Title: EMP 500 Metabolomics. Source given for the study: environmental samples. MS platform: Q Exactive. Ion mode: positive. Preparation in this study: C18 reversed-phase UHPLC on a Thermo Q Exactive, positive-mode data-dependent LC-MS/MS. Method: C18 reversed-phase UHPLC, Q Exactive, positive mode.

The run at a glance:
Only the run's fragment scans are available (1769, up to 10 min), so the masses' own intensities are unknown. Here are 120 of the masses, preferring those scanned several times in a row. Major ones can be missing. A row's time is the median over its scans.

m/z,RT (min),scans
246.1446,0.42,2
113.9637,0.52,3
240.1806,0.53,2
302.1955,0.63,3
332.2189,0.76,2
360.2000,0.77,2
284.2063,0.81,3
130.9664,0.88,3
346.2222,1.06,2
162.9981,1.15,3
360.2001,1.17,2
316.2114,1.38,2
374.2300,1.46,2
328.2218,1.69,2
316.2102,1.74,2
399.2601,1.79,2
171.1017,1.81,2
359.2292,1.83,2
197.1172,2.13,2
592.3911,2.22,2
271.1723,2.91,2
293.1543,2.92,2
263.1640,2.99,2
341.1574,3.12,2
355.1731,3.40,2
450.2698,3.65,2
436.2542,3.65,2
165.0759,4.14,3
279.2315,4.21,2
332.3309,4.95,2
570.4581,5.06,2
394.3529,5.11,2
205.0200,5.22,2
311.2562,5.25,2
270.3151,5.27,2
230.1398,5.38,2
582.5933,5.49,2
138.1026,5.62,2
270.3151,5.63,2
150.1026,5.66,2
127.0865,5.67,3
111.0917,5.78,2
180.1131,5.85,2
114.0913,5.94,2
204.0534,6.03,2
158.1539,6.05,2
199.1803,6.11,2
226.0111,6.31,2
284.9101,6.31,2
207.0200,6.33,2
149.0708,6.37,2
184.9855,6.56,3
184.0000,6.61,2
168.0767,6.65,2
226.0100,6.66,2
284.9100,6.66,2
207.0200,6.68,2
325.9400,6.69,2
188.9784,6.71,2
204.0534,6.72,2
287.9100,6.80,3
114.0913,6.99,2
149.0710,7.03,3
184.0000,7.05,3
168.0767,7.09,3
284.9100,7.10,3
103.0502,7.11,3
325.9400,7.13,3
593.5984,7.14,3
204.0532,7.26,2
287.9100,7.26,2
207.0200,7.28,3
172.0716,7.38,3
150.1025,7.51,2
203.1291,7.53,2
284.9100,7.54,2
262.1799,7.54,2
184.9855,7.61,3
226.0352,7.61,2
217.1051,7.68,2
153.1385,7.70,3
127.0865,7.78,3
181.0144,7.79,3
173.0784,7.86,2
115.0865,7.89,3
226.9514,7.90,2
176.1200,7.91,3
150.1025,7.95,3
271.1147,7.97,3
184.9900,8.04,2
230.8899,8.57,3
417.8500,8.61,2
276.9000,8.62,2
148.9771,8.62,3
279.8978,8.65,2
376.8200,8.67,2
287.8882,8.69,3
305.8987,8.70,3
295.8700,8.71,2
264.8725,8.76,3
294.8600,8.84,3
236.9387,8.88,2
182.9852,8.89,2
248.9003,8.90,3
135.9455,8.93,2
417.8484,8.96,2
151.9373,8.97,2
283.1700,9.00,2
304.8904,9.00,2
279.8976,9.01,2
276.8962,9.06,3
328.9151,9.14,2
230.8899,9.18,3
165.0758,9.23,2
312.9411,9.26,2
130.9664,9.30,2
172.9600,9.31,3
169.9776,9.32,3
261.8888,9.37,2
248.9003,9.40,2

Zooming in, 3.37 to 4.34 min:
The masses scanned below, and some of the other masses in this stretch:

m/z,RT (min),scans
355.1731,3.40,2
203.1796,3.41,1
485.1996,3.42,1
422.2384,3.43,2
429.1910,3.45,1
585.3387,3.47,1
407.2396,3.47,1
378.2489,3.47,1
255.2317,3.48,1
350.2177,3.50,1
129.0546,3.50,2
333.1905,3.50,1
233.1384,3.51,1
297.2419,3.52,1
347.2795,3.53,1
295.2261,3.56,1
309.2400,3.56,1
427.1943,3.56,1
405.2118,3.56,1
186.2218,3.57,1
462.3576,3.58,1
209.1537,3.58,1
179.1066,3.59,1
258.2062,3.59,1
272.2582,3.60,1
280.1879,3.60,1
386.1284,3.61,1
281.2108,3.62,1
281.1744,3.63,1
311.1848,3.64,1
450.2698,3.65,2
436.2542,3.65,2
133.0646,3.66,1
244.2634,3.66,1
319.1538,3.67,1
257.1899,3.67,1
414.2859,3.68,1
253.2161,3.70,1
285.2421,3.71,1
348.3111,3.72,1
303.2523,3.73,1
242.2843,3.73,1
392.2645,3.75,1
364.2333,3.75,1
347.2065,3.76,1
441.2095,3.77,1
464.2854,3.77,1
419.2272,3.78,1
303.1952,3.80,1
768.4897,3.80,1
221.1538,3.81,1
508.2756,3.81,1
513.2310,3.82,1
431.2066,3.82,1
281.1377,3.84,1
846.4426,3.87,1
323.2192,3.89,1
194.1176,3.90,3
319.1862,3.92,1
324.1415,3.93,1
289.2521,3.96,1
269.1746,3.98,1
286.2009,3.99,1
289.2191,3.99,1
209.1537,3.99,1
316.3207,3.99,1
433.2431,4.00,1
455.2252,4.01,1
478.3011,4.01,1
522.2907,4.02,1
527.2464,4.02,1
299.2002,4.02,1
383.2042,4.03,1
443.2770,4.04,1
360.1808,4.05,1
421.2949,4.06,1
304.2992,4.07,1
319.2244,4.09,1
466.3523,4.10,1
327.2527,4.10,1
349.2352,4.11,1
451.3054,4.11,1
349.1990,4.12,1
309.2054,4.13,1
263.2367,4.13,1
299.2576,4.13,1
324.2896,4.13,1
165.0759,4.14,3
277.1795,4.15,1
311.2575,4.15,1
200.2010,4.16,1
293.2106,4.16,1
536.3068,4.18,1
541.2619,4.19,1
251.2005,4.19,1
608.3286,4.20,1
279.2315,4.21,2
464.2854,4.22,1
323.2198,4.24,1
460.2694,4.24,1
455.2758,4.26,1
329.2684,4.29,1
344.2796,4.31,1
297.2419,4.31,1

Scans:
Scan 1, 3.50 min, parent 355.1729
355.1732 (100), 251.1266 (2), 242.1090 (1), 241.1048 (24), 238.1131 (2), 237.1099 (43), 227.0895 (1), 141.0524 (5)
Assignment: Ion C16H28NaO7+, likely [M+Na]+ of C16H28O7; structure open. Estimated probability 0.98.
Annotated peaks: m/z 355.1732 C16H28NaO7+ precursor | m/z 241.1048 C10H18NaO5+ | m/z 237.1099 C11H18NaO4+ | m/z 141.0524 C5H10NaO3+
Possible structures for C16H28O7 [M+Na]+ (probability): COC(=O)C(OC(=O)C(OC(=O)C(O)C(C)C)C(C)C)C(C)C: 0.09 | CCCCC(O)C(=O)OC(=O)C(CCC)OC(=O)C(O)C(C)C: 0.03 | not listed: 0.88

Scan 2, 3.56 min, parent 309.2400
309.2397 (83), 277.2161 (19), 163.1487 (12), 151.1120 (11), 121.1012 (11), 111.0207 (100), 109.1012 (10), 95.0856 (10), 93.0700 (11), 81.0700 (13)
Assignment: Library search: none. Formula: undetermined. Low-mass fragments fit 109.1012 C8H13+, 95.0856 C7H11+, 93.0700 C7H9+, 81.0700 C6H9+.

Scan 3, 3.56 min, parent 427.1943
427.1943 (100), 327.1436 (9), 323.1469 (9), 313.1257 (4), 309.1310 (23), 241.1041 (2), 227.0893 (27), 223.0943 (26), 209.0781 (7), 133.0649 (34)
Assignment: Ion C19H32NaO9+, likely [M+Na]+ of C19H32O9; structure open. Estimated probability 0.95.
Annotated peaks: m/z 427.1943 C19H32NaO9+ precursor | m/z 327.1436 C16H23O7+ | m/z 323.1469 C15H24NaO6+ | m/z 313.1257 C13H22NaO7+ | m/z 309.1310 C14H22NaO6+ | m/z 241.1041 C10H18NaO5+ | m/z 227.0893 C9H16NaO5+ | m/z 223.0943 C10H16NaO4+ | m/z 209.0781 C9H14NaO4+ | m/z 133.0649 C9H9O+

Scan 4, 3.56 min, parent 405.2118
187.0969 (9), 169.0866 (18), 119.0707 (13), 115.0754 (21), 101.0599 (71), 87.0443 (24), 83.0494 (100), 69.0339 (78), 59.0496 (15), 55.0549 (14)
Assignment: Appears at about the same time as scan 3, and together they fit one molecule, C19H32O9, as [M+Na]+ there and [M+H]+ here. So this ion is probably C19H33O9+.
Annotated peaks: m/z 187.0969 C9H15O4+ | m/z 169.0866 C9H13O3+ | m/z 119.0707 C5H11O3+ | m/z 115.0754 C6H11O2+ | m/z 101.0599 C5H9O2+ | m/z 87.0443 C4H7O2+ | m/z 83.0494 C5H7O+ | m/z 69.0339 C4H5O+ | m/z 59.0496 C3H7O+ | m/z 55.0549 C4H7+

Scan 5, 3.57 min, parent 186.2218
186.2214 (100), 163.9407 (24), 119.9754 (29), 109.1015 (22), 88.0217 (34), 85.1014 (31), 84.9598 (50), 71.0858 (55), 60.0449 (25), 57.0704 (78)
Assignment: Ion formula C12H28N+; adduct and structure open.

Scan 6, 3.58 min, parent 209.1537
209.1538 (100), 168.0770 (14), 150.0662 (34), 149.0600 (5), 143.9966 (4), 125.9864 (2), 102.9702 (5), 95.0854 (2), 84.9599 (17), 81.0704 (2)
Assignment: Ion formula C13H21O2+; adduct and structure open. This scan alone may not settle the call.

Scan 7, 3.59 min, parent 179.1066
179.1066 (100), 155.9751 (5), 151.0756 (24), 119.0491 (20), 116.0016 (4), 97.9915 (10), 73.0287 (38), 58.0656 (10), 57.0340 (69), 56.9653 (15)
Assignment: Ion C11H15O2+, likely [M+H]+ of C11H14O2; structure open. Estimated probability 0.86.
Annotated peaks: m/z 179.1066 C11H15O2+ precursor | m/z 151.0756 C9H11O2+ loss of C2H4 | m/z 119.0491 C8H7O+ loss of C3H8O | m/z 73.0287 C3H5O2+ | m/z 57.0340 C3H5O+
Possible structures for C11H14O2 [M+H]+ (probability): 1-(4-ethoxyphenyl)propan-1-one, CCOc1ccc(C(=O)CC)cc1: 0.10 | not listed: 0.90

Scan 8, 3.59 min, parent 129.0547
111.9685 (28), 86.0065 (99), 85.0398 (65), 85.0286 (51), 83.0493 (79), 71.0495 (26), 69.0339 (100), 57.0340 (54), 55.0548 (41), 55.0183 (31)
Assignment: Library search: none. Formula: undetermined. Mass differences fit CH2O2 to 83.0493, C2H4O2 to 69.0339, C2H2O3 to 55.0548. Low-mass fragments fit 85.0398 C3H5N2O+, 85.0286 C4H5O2+, 83.0493 C5H7O+, 71.0495 C4H7O+, 69.0339 C4H5O+, 57.0340 C3H5O+, 55.0548 C4H7+, 55.0183 C3H3O+.

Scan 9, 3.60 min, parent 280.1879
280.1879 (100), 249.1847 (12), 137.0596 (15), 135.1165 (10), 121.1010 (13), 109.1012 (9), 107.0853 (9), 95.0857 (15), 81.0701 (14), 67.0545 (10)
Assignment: Tentative composition C14H27NNaO3+. This ion alone may not settle the call. Estimated probability 0.86.
Annotated peaks: m/z 280.1879 C14H27NNaO3+ precursor | m/z 137.0596 C8H9O2+ | m/z 135.1165 C10H15+ | m/z 121.1010 C9H13+ | m/z 109.1012 C8H13+ | m/z 107.0853 C8H11+ | m/z 95.0857 C7H11+ | m/z 81.0701 C6H9+ | m/z 67.0545 C5H7+

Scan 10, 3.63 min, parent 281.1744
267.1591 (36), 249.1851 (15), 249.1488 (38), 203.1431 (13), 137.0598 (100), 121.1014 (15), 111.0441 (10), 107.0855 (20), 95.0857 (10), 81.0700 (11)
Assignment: Ion C16H25O4+, likely [M+H]+ of C16H24O4; structure open. Estimated probability 0.84.
Annotated peaks: m/z 267.1591 C15H23O4+ loss of CH2 | m/z 249.1488 C15H21O3+ loss of CH4O | m/z 203.1431 C14H19O+ loss of C2H6O3 | m/z 137.0598 C8H9O2+ | m/z 121.1014 C9H13+ | m/z 111.0441 C6H7O2+ | m/z 107.0855 C8H11+ | m/z 95.0857 C7H11+ | m/z 81.0700 C6H9+

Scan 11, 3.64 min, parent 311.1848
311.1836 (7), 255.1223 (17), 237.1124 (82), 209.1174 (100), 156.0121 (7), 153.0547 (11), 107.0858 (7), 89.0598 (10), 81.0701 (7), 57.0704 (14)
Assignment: Ion formula C17H27O5+; adduct and structure open. Estimated probability 0.99.
Annotated peaks: m/z 311.1836 C17H27O5+ precursor | m/z 255.1223 C13H19O5+ loss of C4H8 | m/z 237.1124 C13H17O4+ loss of C4H10O | m/z 209.1174 C12H17O3+ | m/z 153.0547 C8H9O3+ | m/z 107.0858 C8H11+ | m/z 81.0701 C6H9+ | m/z 57.0704 C4H9+

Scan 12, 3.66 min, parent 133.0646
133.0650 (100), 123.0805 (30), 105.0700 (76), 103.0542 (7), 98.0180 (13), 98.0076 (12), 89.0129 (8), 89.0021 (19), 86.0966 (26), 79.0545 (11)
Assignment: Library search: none. Formula: undetermined. Mass differences fit CO to 105.0700. Low-mass fragments fit 105.0700 C8H9+, 103.0542 C8H7+, 86.0966 C5H12N+, 79.0545 C6H7+. Often a marker: 86.0966 (leucine or isoleucine immonium); isomers are possible.

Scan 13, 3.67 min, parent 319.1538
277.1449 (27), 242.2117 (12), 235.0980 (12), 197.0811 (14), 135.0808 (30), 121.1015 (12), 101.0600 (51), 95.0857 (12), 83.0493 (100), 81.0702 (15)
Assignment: Tentative composition C18H23O5+. Estimated probability 0.84.
Annotated peaks: m/z 277.1449 C16H21O4+ loss of C2H2O | m/z 197.0811 C10H13O4+ | m/z 135.0808 C9H11O+ | m/z 121.1015 C9H13+ | m/z 101.0600 C5H9O2+ | m/z 95.0857 C7H11+ | m/z 83.0493 C5H7O+ | m/z 81.0702 C6H9+
Possible structures for C18H22O5 [M+H]+ (probability): COc1cc(OC(=O)CC=C(C)CC(=O)C=C(C)C)ccc1O: 0.24 | COC(=O)c1ccc(OCC=C(C)CC(=O)C=C(C)C)c(O)c1: 0.14 | not listed: 0.62

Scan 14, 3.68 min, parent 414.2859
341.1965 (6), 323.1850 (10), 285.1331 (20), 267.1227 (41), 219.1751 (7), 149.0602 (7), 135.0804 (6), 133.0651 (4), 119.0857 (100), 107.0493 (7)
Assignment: [M+NH4]+ of C22H36O6; best candidate, uncertain: CC(C)(C)c1cc(CCC(=O)OCC(CO)(CO)CO)cc(C(C)(C)C)c1O. Estimated probability 0.64.
Annotated peaks: m/z 341.1965 C18H29O6+ loss of C4H11N | m/z 285.1331 C14H21O6+ | m/z 219.1751 C15H23O+ | m/z 149.0602 C9H9O2+ | m/z 135.0804 C9H11O+ | m/z 119.0857 C9H11+ | m/z 107.0493 C7H7O+
Possible structures for C22H36O6 [M+NH4]+ (probability): CC(C)(C)c1cc(CCC(=O)OCC(CO)(CO)CO)cc(C(C)(C)C)c1O: 0.64 | not listed: 0.36

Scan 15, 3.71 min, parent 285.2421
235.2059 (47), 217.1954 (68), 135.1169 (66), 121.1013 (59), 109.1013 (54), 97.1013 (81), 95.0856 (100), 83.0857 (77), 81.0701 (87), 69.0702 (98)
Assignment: Ion formula C17H33O3+; adduct and structure open. Estimated probability 1.00.
Annotated peaks: m/z 235.2059 C16H27O+ | m/z 217.1954 C16H25+ | m/z 135.1169 C10H15+ | m/z 121.1013 C9H13+ | m/z 109.1013 C8H13+ | m/z 97.1013 C7H13+ | m/z 95.0856 C7H11+ | m/z 83.0857 C6H11+ | m/z 81.0701 C6H9+ | m/z 69.0702 C5H9+

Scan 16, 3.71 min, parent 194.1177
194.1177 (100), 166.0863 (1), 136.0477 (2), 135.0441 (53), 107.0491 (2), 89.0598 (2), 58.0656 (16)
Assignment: Ion C11H16NO2+, likely [M]+ of C11H16NO2; structure open. Estimated probability 0.88.
Annotated peaks: m/z 194.1177 C11H16NO2+ precursor | m/z 135.0441 C8H7O2+ loss of C3H9N | m/z 107.0491 C7H7O+ loss of C4H9NO | m/z 58.0656 C3H8N+
Possible structures for C11H16NO2 [M]+ (probability): (4-carboxyphenyl)methyl-trimethylazanium, C[N+](C)(C)Cc1ccc(C(=O)O)cc1: 0.57 | (3-carboxyphenyl)methyl-trimethylazanium, C[N+](C)(C)Cc1cccc(C(=O)O)c1: 0.06 | not listed: 0.37

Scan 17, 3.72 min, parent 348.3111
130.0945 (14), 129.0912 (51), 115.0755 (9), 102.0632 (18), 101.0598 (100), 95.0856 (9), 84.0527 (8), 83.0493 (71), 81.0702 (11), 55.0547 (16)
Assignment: Tentative composition C19H42NO4+. Estimated probability 0.57.
Annotated peaks: m/z 129.0912 C7H13O2+ | m/z 115.0755 C6H11O2+ | m/z 101.0598 C5H9O2+ | m/z 95.0856 C7H11+ | m/z 83.0493 C5H7O+ | m/z 81.0702 C6H9+ | m/z 55.0547 C4H7+

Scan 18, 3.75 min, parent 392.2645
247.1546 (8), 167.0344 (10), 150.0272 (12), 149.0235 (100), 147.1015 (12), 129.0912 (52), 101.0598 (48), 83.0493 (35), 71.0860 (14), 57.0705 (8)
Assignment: Tentative composition C19H38NO7+. Estimated probability 0.51.
Annotated peaks: m/z 247.1546 C12H23O5+ | m/z 167.0344 C8H7O4+ | m/z 149.0235 C8H5O3+ | m/z 147.1015 C7H15O3+ | m/z 129.0912 C7H13O2+ | m/z 101.0598 C5H9O2+ | m/z 83.0493 C5H7O+ | m/z 71.0860 C5H11+ | m/z 57.0705 C4H9+

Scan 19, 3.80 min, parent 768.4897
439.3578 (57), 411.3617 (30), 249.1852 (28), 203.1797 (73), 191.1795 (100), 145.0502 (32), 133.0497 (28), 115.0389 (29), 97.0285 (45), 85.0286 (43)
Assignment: Ion C41H70NO12+, likely [M+NH4]+ of C41H66O12; structure open. Estimated probability 0.99. Class: Prenol lipids.
Annotated peaks: m/z 439.3578 C30H47O2+ | m/z 411.3617 C29H47O+ | m/z 249.1852 C16H25O2+ | m/z 203.1797 C15H23+ | m/z 191.1795 C14H23+ | m/z 145.0502 C6H9O4+ | m/z 133.0497 C5H9O4+ | m/z 115.0389 C5H7O3+ | m/z 97.0285 C5H5O2+ | m/z 85.0286 C4H5O2+
Possible structures for C41H66O12 [M+NH4]+ (probability): Saponin PE, CC1(C)CCC2(C(=O)O)CCC3(C)C(=CCC4C5(C)CCC(OC6OCC(O)C(O)C6OC6OC(CO)C(O)C(O)C6O)C(C)(C)C5CCC43C)C2C1: 0.10 | CC1(C)CCC2(C(=O)OC3OC(CO)C(O)C(O)C3O)CCC3(C)C(=CCC4C5(C)CCC(OC6OC(CO)C(O)C6O)C(C)(C)C5CCC43C)C2C1 (in silico): 0.07 | CC1(C)CCC2(C(=O)OC3OC(COC4OCC(O)C(O)C4O)C(O)C(O)C3O)CCC3(C)C(=CCC4C5(C)CCC(O)C(C)(C)C5CCC43C)C2C1: 0.05 | CC1(C)CCC2(C(=O)O)CCC3(C)C(=CCC4C5(C)CCC(OC6OC(COC7OC(CO)C(O)C7O)C(O)C(O)C6O)C(C)(C)C5CCC43C)C2C1: 0.05 | CC1(C)CCC2(C(=O)O)CCC3(C)C(=CCC4C5(C)CCC(OC6OC(COC7OC(CO)C(O)C(O)C7O)C(O)C6O)C(C)(C)C5CCC43C)C2C1: 0.04 | not listed: 0.69

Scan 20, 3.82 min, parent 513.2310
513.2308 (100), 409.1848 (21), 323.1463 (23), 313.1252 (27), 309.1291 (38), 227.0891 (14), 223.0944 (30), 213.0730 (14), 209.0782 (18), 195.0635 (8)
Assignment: Ion C23H38NaO11+, likely [M+Na]+ of C23H38O11; structure open. Estimated probability 0.93.
Annotated peaks: m/z 513.2308 C23H38NaO11+ precursor | m/z 323.1463 C15H24NaO6+ | m/z 313.1252 C13H22NaO7+ | m/z 227.0891 C9H16NaO5+ | m/z 223.0944 C10H16NaO4+ | m/z 213.0730 C8H14NaO5+ | m/z 209.0782 C9H14NaO4+ | m/z 195.0635 C8H12NaO4+

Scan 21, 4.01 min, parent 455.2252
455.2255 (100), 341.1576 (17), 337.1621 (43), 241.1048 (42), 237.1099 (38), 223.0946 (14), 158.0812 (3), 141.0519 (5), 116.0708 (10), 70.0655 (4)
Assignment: Ion C21H36NaO9+, likely [M+Na]+ of C21H36O9; structure open. Estimated probability 0.98.
Annotated peaks: m/z 455.2255 C21H36NaO9+ precursor | m/z 341.1576 C15H26NaO7+ | m/z 337.1621 C16H26NaO6+ | m/z 241.1048 C10H18NaO5+ | m/z 237.1099 C11H18NaO4+ | m/z 223.0946 C10H16NaO4+ | m/z 141.0519 C5H10NaO3+

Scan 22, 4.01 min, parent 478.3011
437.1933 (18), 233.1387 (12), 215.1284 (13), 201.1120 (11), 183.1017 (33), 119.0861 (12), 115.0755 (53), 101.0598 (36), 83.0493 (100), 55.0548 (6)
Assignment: Ion C23H44NO9+, likely [M+NH4]+ of C23H40O9; structure open. Estimated probability 0.92.
Annotated peaks: m/z 233.1387 C11H21O5+ | m/z 215.1284 C11H19O4+ | m/z 201.1120 C10H17O4+ | m/z 183.1017 C10H15O3+ | m/z 119.0861 C9H11+ | m/z 115.0755 C6H11O2+ | m/z 101.0598 C5H9O2+ | m/z 83.0493 C5H7O+ | m/z 55.0548 C4H7+

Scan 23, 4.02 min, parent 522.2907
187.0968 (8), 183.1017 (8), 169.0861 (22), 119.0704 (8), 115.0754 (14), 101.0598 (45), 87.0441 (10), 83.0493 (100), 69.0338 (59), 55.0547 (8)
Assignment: Ion C24H44NO11+, likely [M+NH4]+ of C24H40O11; structure open. Estimated probability 0.95. Class: Carboxylic acids and derivatives.
Annotated peaks: m/z 187.0968 C9H15O4+ | m/z 183.1017 C10H15O3+ | m/z 169.0861 C9H13O3+ | m/z 119.0704 C5H11O3+ | m/z 115.0754 C6H11O2+ | m/z 101.0598 C5H9O2+ | m/z 87.0441 C4H7O2+ | m/z 83.0493 C5H7O+ | m/z 69.0338 C4H5O+ | m/z 55.0547 C4H7+

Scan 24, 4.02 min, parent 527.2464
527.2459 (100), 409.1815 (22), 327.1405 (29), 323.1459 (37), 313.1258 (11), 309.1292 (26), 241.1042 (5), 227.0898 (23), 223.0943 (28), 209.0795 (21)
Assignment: Appears at about the same time as scan 23, and together they fit one molecule, C24H40O11, as [M+NH4]+ there and [M+Na]+ here. That would make the ion C24H40NaO11+.
Annotated peaks: m/z 527.2459 C24H40NaO11+ precursor | m/z 327.1405 C14H24NaO7+ | m/z 323.1459 C15H24NaO6+ | m/z 313.1258 C13H22NaO7+ | m/z 241.1042 C10H18NaO5+ | m/z 227.0898 C9H16NaO5+ | m/z 223.0943 C10H16NaO4+ | m/z 209.0795 C9H14NaO4+

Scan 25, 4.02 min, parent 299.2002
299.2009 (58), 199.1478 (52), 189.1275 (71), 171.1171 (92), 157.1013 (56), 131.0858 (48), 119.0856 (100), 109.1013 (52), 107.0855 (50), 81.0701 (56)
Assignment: Ion formula C20H27O2+; adduct and structure open. Estimated probability 1.00.
Annotated peaks: m/z 299.2009 C20H27O2+ precursor | m/z 199.1478 C15H19+ | m/z 189.1275 C13H17O+ | m/z 171.1171 C13H15+ | m/z 157.1013 C12H13+ | m/z 131.0858 C10H11+ | m/z 119.0856 C9H11+ | m/z 109.1013 C8H13+ | m/z 107.0855 C8H11+ | m/z 81.0701 C6H9+

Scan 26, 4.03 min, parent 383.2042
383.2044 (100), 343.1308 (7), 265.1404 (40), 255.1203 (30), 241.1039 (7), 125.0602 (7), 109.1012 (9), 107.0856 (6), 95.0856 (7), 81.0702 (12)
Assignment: Tentative composition C18H32NaO7+. This scan alone may not settle the call. Estimated probability 0.78.
Annotated peaks: m/z 383.2044 C18H32NaO7+ precursor | m/z 265.1404 C13H22NaO4+ | m/z 255.1203 C11H20NaO5+ | m/z 241.1039 C10H18NaO5+ | m/z 125.0602 C7H9O2+ | m/z 109.1012 C8H13+ | m/z 107.0856 C8H11+ | m/z 95.0856 C7H11+ | m/z 81.0702 C6H9+

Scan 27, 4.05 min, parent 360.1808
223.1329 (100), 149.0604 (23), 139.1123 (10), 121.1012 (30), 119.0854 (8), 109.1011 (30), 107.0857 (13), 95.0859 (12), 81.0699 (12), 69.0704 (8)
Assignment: Tentative composition C20H26NO5+. Estimated probability 0.78.
Annotated peaks: m/z 223.1329 C13H19O3+ | m/z 149.0604 C9H9O2+ | m/z 139.1123 C9H15O+ | m/z 121.1012 C9H13+ | m/z 119.0854 C9H11+ | m/z 109.1011 C8H13+ | m/z 107.0857 C8H11+ | m/z 95.0859 C7H11+ | m/z 81.0699 C6H9+ | m/z 69.0704 C5H9+

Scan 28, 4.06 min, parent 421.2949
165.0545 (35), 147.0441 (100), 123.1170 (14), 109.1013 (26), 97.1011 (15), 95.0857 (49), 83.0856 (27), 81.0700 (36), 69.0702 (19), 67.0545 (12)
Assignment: Ion formula C25H41O5+; adduct and structure open. Estimated probability 1.00.
Annotated peaks: m/z 165.0545 C9H9O3+ | m/z 147.0441 C9H7O2+ | m/z 123.1170 C9H15+ | m/z 109.1013 C8H13+ | m/z 97.1011 C7H13+ | m/z 95.0857 C7H11+ | m/z 83.0856 C6H11+ | m/z 81.0700 C6H9+ | m/z 69.0702 C5H9+ | m/z 67.0545 C5H7+

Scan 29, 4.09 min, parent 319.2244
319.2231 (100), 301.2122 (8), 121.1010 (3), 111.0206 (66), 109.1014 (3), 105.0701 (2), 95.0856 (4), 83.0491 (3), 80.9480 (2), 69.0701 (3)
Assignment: Ion C18H32NaO3+, likely [M+Na]+ of C18H32O3; structure open. Estimated probability 0.93.
Annotated peaks: m/z 319.2231 C18H32NaO3+ precursor | m/z 121.1010 C9H13+ | m/z 109.1014 C8H13+ | m/z 95.0856 C7H11+ | m/z 83.0491 C5H7O+ | m/z 69.0701 C5H9+

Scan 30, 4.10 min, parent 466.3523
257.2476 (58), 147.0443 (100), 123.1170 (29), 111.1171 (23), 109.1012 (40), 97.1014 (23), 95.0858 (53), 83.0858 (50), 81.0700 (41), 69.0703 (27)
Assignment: Ion C27H48NO5+, likely [M+NH4]+ of C27H44O5; structure open. Estimated probability 0.95.
Annotated peaks: m/z 257.2476 C16H33O2+ | m/z 147.0443 C9H7O2+ | m/z 123.1170 C9H15+ | m/z 111.1171 C8H15+ | m/z 109.1012 C8H13+ | m/z 97.1014 C7H13+ | m/z 95.0858 C7H11+ | m/z 83.0858 C6H11+ | m/z 81.0700 C6H9+ | m/z 69.0703 C5H9+

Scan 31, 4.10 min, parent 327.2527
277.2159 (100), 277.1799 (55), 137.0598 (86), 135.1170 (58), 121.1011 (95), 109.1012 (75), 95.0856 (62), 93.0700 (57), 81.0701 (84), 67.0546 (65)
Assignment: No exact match. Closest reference: FA 18:1;O methyl ester ([M+H-H2O]+ 295.2632), shifted by +31.9898 (+O2). Ion formula C19H35O4+. Reads as two more oxygens. The formula is firmer than the structure.
Annotated peaks: m/z 277.2159 C18H29O2+ | m/z 137.0598 C8H9O2+ | m/z 135.1170 C10H15+ | m/z 121.1011 C9H13+ | m/z 109.1012 C8H13+ | m/z 95.0856 C7H11+ | m/z 93.0700 C7H9+ | m/z 81.0701 C6H9+ | m/z 67.0546 C5H7+

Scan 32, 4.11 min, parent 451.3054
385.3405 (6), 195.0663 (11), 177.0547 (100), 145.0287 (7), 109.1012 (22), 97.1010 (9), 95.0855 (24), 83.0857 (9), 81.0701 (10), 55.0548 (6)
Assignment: Ion C26H43O6+, likely [M+H]+ of C26H42O6; structure open. Estimated probability 0.96.
Annotated peaks: m/z 195.0663 C10H11O4+ | m/z 177.0547 C10H9O3+ | m/z 145.0287 C9H5O2+ | m/z 109.1012 C8H13+ | m/z 97.1010 C7H13+ | m/z 95.0855 C7H11+ | m/z 83.0857 C6H11+ | m/z 81.0701 C6H9+ | m/z 55.0548 C4H7+

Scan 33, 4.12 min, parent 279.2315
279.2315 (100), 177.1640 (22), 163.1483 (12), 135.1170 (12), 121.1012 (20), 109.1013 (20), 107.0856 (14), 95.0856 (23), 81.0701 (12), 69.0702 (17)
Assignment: Ion formula C18H31O2+; adduct and structure open. Estimated probability 1.00.
Annotated peaks: m/z 279.2315 C18H31O2+ precursor | m/z 177.1640 C13H21+ | m/z 163.1483 C12H19+ | m/z 135.1170 C10H15+ | m/z 121.1012 C9H13+ | m/z 109.1013 C8H13+ | m/z 107.0856 C8H11+ | m/z 95.0856 C7H11+ | m/z 81.0701 C6H9+ | m/z 69.0702 C5H9+

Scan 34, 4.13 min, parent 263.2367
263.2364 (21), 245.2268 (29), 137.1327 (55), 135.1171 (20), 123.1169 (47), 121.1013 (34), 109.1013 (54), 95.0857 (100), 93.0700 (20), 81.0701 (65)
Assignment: Ion formula C18H31O+; adduct and structure open. Estimated probability 1.00.
Annotated peaks: m/z 263.2364 C18H31O+ precursor | m/z 245.2268 C18H29+ loss of H2O | m/z 137.1327 C10H17+ | m/z 135.1171 C10H15+ | m/z 123.1169 C9H15+ | m/z 121.1013 C9H13+ | m/z 109.1013 C8H13+ | m/z 95.0857 C7H11+ | m/z 93.0700 C7H9+ | m/z 81.0701 C6H9+

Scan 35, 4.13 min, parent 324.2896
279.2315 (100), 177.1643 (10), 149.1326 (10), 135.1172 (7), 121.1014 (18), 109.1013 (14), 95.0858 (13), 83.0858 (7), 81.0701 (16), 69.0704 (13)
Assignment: Ion C20H38NO2+, likely [M+NH4]+ of C20H34O2; structure open. Estimated probability 0.94.
Annotated peaks: m/z 279.2315 C18H31O2+ loss of C2H7N | m/z 177.1643 C13H21+ | m/z 149.1326 C11H17+ | m/z 135.1172 C10H15+ | m/z 121.1014 C9H13+ | m/z 109.1013 C8H13+ | m/z 95.0858 C7H11+ | m/z 83.0858 C6H11+ | m/z 81.0701 C6H9+ | m/z 69.0704 C5H9+

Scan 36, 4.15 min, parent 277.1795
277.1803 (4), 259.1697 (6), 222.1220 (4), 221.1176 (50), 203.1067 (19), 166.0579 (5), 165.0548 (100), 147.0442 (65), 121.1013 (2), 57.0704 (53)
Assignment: Ion formula C17H25O3+; adduct and structure open. Estimated probability 1.00.
Annotated peaks: m/z 277.1803 C17H25O3+ precursor | m/z 259.1697 C17H23O2+ loss of H2O | m/z 221.1176 C13H17O3+ loss of C4H8 | m/z 203.1067 C13H15O2+ loss of C4H10O | m/z 165.0548 C9H9O3+ | m/z 147.0442 C9H7O2+ | m/z 57.0704 C4H9+

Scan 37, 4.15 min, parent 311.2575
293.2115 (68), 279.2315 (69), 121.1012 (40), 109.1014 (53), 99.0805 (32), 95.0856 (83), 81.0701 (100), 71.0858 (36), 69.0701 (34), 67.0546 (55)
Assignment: Ion formula C19H35O3+; adduct and structure open. Estimated probability 1.00.
Annotated peaks: m/z 279.2315 C18H31O2+ loss of CH4O | m/z 121.1012 C9H13+ | m/z 109.1014 C8H13+ | m/z 99.0805 C6H11O+ | m/z 95.0856 C7H11+ | m/z 81.0701 C6H9+ | m/z 71.0858 C5H11+ | m/z 69.0701 C5H9+ | m/z 67.0546 C5H7+

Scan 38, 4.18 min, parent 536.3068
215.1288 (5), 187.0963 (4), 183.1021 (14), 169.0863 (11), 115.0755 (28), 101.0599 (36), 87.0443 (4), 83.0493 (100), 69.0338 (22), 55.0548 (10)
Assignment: Ion C25H46NO11+, likely [M+NH4]+ of C25H42O11; structure open. Estimated probability 0.97.
Annotated peaks: m/z 215.1288 C11H19O4+ | m/z 187.0963 C9H15O4+ | m/z 183.1021 C10H15O3+ | m/z 169.0863 C9H13O3+ | m/z 115.0755 C6H11O2+ | m/z 101.0599 C5H9O2+ | m/z 87.0443 C4H7O2+ | m/z 83.0493 C5H7O+ | m/z 69.0338 C4H5O+ | m/z 55.0548 C4H7+

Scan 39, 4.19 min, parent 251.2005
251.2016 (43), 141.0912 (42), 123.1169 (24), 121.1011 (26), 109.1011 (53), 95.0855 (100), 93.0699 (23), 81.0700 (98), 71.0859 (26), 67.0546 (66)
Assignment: Ion formula C16H27O2+; adduct and structure open. Estimated probability 1.00.
Annotated peaks: m/z 251.2016 C16H27O2+ precursor | m/z 141.0912 C8H13O2+ | m/z 123.1169 C9H15+ | m/z 121.1011 C9H13+ | m/z 109.1011 C8H13+ | m/z 95.0855 C7H11+ | m/z 93.0699 C7H9+ | m/z 81.0700 C6H9+ | m/z 71.0859 C5H11+ | m/z 67.0546 C5H7+

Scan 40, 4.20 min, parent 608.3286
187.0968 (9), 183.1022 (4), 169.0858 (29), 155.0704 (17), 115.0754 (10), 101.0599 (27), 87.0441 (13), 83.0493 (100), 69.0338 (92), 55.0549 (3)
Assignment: Ion C28H50NO13+, likely [M+NH4]+ of C28H46O13; structure open. Estimated probability 0.98. Class: Carboxylic acids and derivatives.
Annotated peaks: m/z 187.0968 C9H15O4+ | m/z 169.0858 C9H13O3+ | m/z 155.0704 C8H11O3+ | m/z 115.0754 C6H11O2+ | m/z 101.0599 C5H9O2+ | m/z 87.0441 C4H7O2+ | m/z 83.0493 C5H7O+ | m/z 69.0338 C4H5O+

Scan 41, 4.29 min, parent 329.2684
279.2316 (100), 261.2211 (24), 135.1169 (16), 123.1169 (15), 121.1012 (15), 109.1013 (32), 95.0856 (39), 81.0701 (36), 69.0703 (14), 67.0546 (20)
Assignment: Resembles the [M+H-H2O]+ spectrum of FA 18:1;O methyl ester (m/z 295.2632); the precursor differs by +H2O2. That gives C19H37O4+. Treat the relationship as a lead only.
Annotated peaks: m/z 279.2316 C18H31O2+ | m/z 135.1169 C10H15+ | m/z 123.1169 C9H15+ | m/z 121.1012 C9H13+ | m/z 109.1013 C8H13+ | m/z 95.0856 C7H11+ | m/z 81.0701 C6H9+ | m/z 69.0703 C5H9+ | m/z 67.0546 C5H7+

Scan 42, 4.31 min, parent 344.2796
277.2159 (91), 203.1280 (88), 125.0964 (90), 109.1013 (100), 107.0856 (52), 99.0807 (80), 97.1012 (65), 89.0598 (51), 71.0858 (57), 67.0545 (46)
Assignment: Ion formula C19H38NO4+; adduct and structure open. Estimated probability 1.00.
Annotated peaks: m/z 277.2159 C18H29O2+ | m/z 203.1280 C10H19O4+ | m/z 125.0964 C8H13O+ | m/z 109.1013 C8H13+ | m/z 107.0856 C8H11+ | m/z 99.0807 C6H11O+ | m/z 97.1012 C7H13+ | m/z 71.0858 C5H11+ | m/z 67.0545 C5H7+

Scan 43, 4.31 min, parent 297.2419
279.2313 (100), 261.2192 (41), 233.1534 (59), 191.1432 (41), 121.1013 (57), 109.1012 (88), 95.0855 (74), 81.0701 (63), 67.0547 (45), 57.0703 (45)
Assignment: Ion formula C18H33O3+; adduct and structure open. Estimated probability 1.00.
Annotated peaks: m/z 279.2313 C18H31O2+ loss of H2O | m/z 121.1013 C9H13+ | m/z 109.1012 C8H13+ | m/z 95.0855 C7H11+ | m/z 81.0701 C6H9+ | m/z 67.0547 C5H7+ | m/z 57.0703 C4H9+

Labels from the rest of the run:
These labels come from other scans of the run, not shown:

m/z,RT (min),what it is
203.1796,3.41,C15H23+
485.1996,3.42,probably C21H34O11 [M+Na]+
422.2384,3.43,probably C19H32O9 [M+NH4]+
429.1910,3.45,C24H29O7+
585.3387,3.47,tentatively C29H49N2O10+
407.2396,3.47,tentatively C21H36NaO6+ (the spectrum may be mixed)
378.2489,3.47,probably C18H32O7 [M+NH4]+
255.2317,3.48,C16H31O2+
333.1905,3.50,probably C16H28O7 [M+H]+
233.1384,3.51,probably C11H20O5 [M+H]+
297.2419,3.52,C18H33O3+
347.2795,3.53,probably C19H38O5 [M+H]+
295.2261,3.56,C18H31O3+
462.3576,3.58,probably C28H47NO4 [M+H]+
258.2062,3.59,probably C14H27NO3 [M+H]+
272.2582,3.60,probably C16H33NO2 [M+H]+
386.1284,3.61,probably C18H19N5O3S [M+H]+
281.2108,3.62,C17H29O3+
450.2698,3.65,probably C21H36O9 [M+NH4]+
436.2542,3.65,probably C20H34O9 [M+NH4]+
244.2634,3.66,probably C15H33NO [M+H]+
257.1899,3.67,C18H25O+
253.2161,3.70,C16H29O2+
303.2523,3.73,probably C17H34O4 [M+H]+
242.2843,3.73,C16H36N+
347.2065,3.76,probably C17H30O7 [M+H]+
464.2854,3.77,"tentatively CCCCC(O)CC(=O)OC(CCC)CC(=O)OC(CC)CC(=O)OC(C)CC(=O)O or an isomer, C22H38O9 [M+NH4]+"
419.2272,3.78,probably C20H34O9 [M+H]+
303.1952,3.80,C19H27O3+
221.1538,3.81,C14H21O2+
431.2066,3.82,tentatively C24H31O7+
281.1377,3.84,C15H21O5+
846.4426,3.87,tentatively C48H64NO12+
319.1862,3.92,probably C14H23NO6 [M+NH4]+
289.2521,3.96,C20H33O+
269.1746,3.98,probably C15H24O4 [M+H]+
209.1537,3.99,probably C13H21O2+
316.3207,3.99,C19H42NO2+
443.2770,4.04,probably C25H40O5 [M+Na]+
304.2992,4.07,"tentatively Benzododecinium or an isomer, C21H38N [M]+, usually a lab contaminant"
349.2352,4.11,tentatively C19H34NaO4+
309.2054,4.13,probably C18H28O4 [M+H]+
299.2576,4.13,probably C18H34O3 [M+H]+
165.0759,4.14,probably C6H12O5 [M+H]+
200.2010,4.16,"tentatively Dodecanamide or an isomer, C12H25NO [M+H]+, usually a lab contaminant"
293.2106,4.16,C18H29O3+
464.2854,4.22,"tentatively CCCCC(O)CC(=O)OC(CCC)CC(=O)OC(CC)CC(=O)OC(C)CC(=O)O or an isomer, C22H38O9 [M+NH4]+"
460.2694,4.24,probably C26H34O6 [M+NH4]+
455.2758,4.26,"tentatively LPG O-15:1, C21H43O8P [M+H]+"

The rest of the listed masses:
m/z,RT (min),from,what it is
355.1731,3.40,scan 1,probably C16H28O7 [M+Na]+
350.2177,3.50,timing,probably [M+NH4]+ of the molecule that gives 333.1905 (C16H28O7)
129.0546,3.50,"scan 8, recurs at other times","unknown (perhaps background, or a peak's tail)"
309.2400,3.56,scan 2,unknown
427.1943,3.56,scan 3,probably C19H32O9 [M+Na]+
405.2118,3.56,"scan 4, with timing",probably [M+H]+ of the molecule that gives 427.1943 (C19H32O9)
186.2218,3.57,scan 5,probably C12H28N+
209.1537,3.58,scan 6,probably C13H21O2+
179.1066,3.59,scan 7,probably C11H14O2 [M+H]+
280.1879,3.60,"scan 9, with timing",probably [M+Na]+ of the molecule that gives 258.2062 (C14H27NO3)
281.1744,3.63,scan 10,probably C16H24O4 [M+H]+
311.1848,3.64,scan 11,C17H27O5+
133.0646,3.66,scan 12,unknown
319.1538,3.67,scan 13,tentatively C18H23O5+
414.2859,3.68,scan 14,"tentatively CC(C)(C)c1cc(CCC(=O)OCC(CO)(CO)CO)cc(C(C)(C)C)c1O, C22H36O6 [M+NH4]+, usually a lab contaminant"
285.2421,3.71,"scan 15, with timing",probably [M+H-H2O]+ of the molecule that gives 303.2523 (C17H34O4)
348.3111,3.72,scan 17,tentatively C19H42NO4+
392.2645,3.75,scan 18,tentatively C19H38NO7+
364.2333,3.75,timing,probably [M+NH4]+ of the molecule that gives 347.2065 (C17H30O7)
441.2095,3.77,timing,probably [M+Na]+ of the molecule that gives 419.2272 (C20H34O9)
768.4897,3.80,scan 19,probably C41H66O12 [M+NH4]+
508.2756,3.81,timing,probably [M+NH4]+ of the molecule that gives 513.2310 (C23H38O11)
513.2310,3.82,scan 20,probably C23H38O11 [M+Na]+
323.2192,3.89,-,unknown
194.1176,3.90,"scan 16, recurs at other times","probably C11H16NO2 [M]+ (perhaps background, or a peak's tail)"
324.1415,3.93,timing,probably [M+Na]+ of the molecule that gives 319.1862 (C14H23NO6)
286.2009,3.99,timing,probably [M+NH4]+ of the molecule that gives 269.1746 (C15H24O4)
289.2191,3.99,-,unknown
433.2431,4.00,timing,probably [M+H]+ of the molecule that gives 455.2252 (C21H36O9)
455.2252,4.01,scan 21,probably C21H36O9 [M+Na]+
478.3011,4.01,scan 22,probably C23H40O9 [M+NH4]+
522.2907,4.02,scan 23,probably C24H40O11 [M+NH4]+
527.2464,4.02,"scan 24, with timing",probably [M+Na]+ of the molecule that gives 522.2907 (C24H40O11)
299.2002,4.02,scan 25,C20H27O2+
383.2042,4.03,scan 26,tentatively C18H32NaO7+
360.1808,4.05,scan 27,tentatively C20H26NO5+
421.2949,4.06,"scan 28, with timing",probably [M+H]+ of the molecule that gives 443.2770 (C25H40O5)
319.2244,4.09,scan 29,probably C18H32O3 [M+Na]+
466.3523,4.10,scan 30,probably C27H44O5 [M+NH4]+
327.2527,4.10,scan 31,C19H35O4+
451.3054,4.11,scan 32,probably C26H42O6 [M+H]+
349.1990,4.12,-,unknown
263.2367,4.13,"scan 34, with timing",probably [M+H-2H2O]+ of the molecule that gives 299.2576 (C18H34O3)
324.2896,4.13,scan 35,probably C20H34O2 [M+NH4]+
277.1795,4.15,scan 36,C17H25O3+
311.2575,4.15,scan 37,C19H35O3+
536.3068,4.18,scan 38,probably C25H42O11 [M+NH4]+
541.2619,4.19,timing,probably [M+Na]+ of the molecule that gives 536.3068 (C25H42O11)
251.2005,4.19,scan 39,C16H27O2+
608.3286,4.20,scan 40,probably C28H46O13 [M+NH4]+
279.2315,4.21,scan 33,C18H31O2+
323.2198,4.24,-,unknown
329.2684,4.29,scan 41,C19H37O4+
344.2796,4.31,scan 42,C19H38NO4+
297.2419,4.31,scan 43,C18H33O3+

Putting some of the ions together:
- At 3.50 min, 2 masses probably come from one molecule, C16H28O7: 333.1905 [M+H]+ and 350.2177 [M+NH4]+.
- At 3.56 min, 2 masses probably come from one molecule, C19H32O9: 427.1943 [M+Na]+ and 405.2118 [M+H]+.
- At 3.59 min, 2 masses probably come from one molecule, C14H27NO3: 258.2062 [M+H]+ and 280.1879 [M+Na]+.
- At 3.73 min, 2 masses probably come from one molecule, C17H34O4: 303.2523 [M+H]+ and 285.2421 [M+H-H2O]+.
- At 3.76 min, 2 masses probably come from one molecule, C17H30O7: 347.2065 [M+H]+ and 364.2333 [M+NH4]+.
- At 3.78 min, 2 masses probably come from one molecule, C20H34O9: 419.2272 [M+H]+ and 441.2095 [M+Na]+.
- At 3.82 min, 2 masses probably come from one molecule, C23H38O11: 513.2310 [M+Na]+ and 508.2756 [M+NH4]+.
- At 3.92 min, 2 masses probably come from one molecule, C14H23NO6: 319.1862 [M+NH4]+ and 324.1415 [M+Na]+.
- At 3.98 min, 2 masses probably come from one molecule, C15H24O4: 269.1746 [M+H]+ and 286.2009 [M+NH4]+.
- At 4.01 min, 2 masses probably come from one molecule, C21H36O9: 455.2252 [M+Na]+ and 433.2431 [M+H]+.
- At 4.02 min, 2 masses probably come from one molecule, C24H40O11: 522.2907 [M+NH4]+ and 527.2464 [M+Na]+.
- At 4.04 min, 2 masses probably come from one molecule, C25H40O5: 443.2770 [M+Na]+ and 421.2949 [M+H]+.
- At 4.13 min, 2 masses probably come from one molecule, C18H34O3: 299.2576 [M+H]+ and 263.2367 [M+H-2H2O]+.
- At 4.18 min, 2 masses probably come from one molecule, C25H42O11: 536.3068 [M+NH4]+ and 541.2619 [M+Na]+.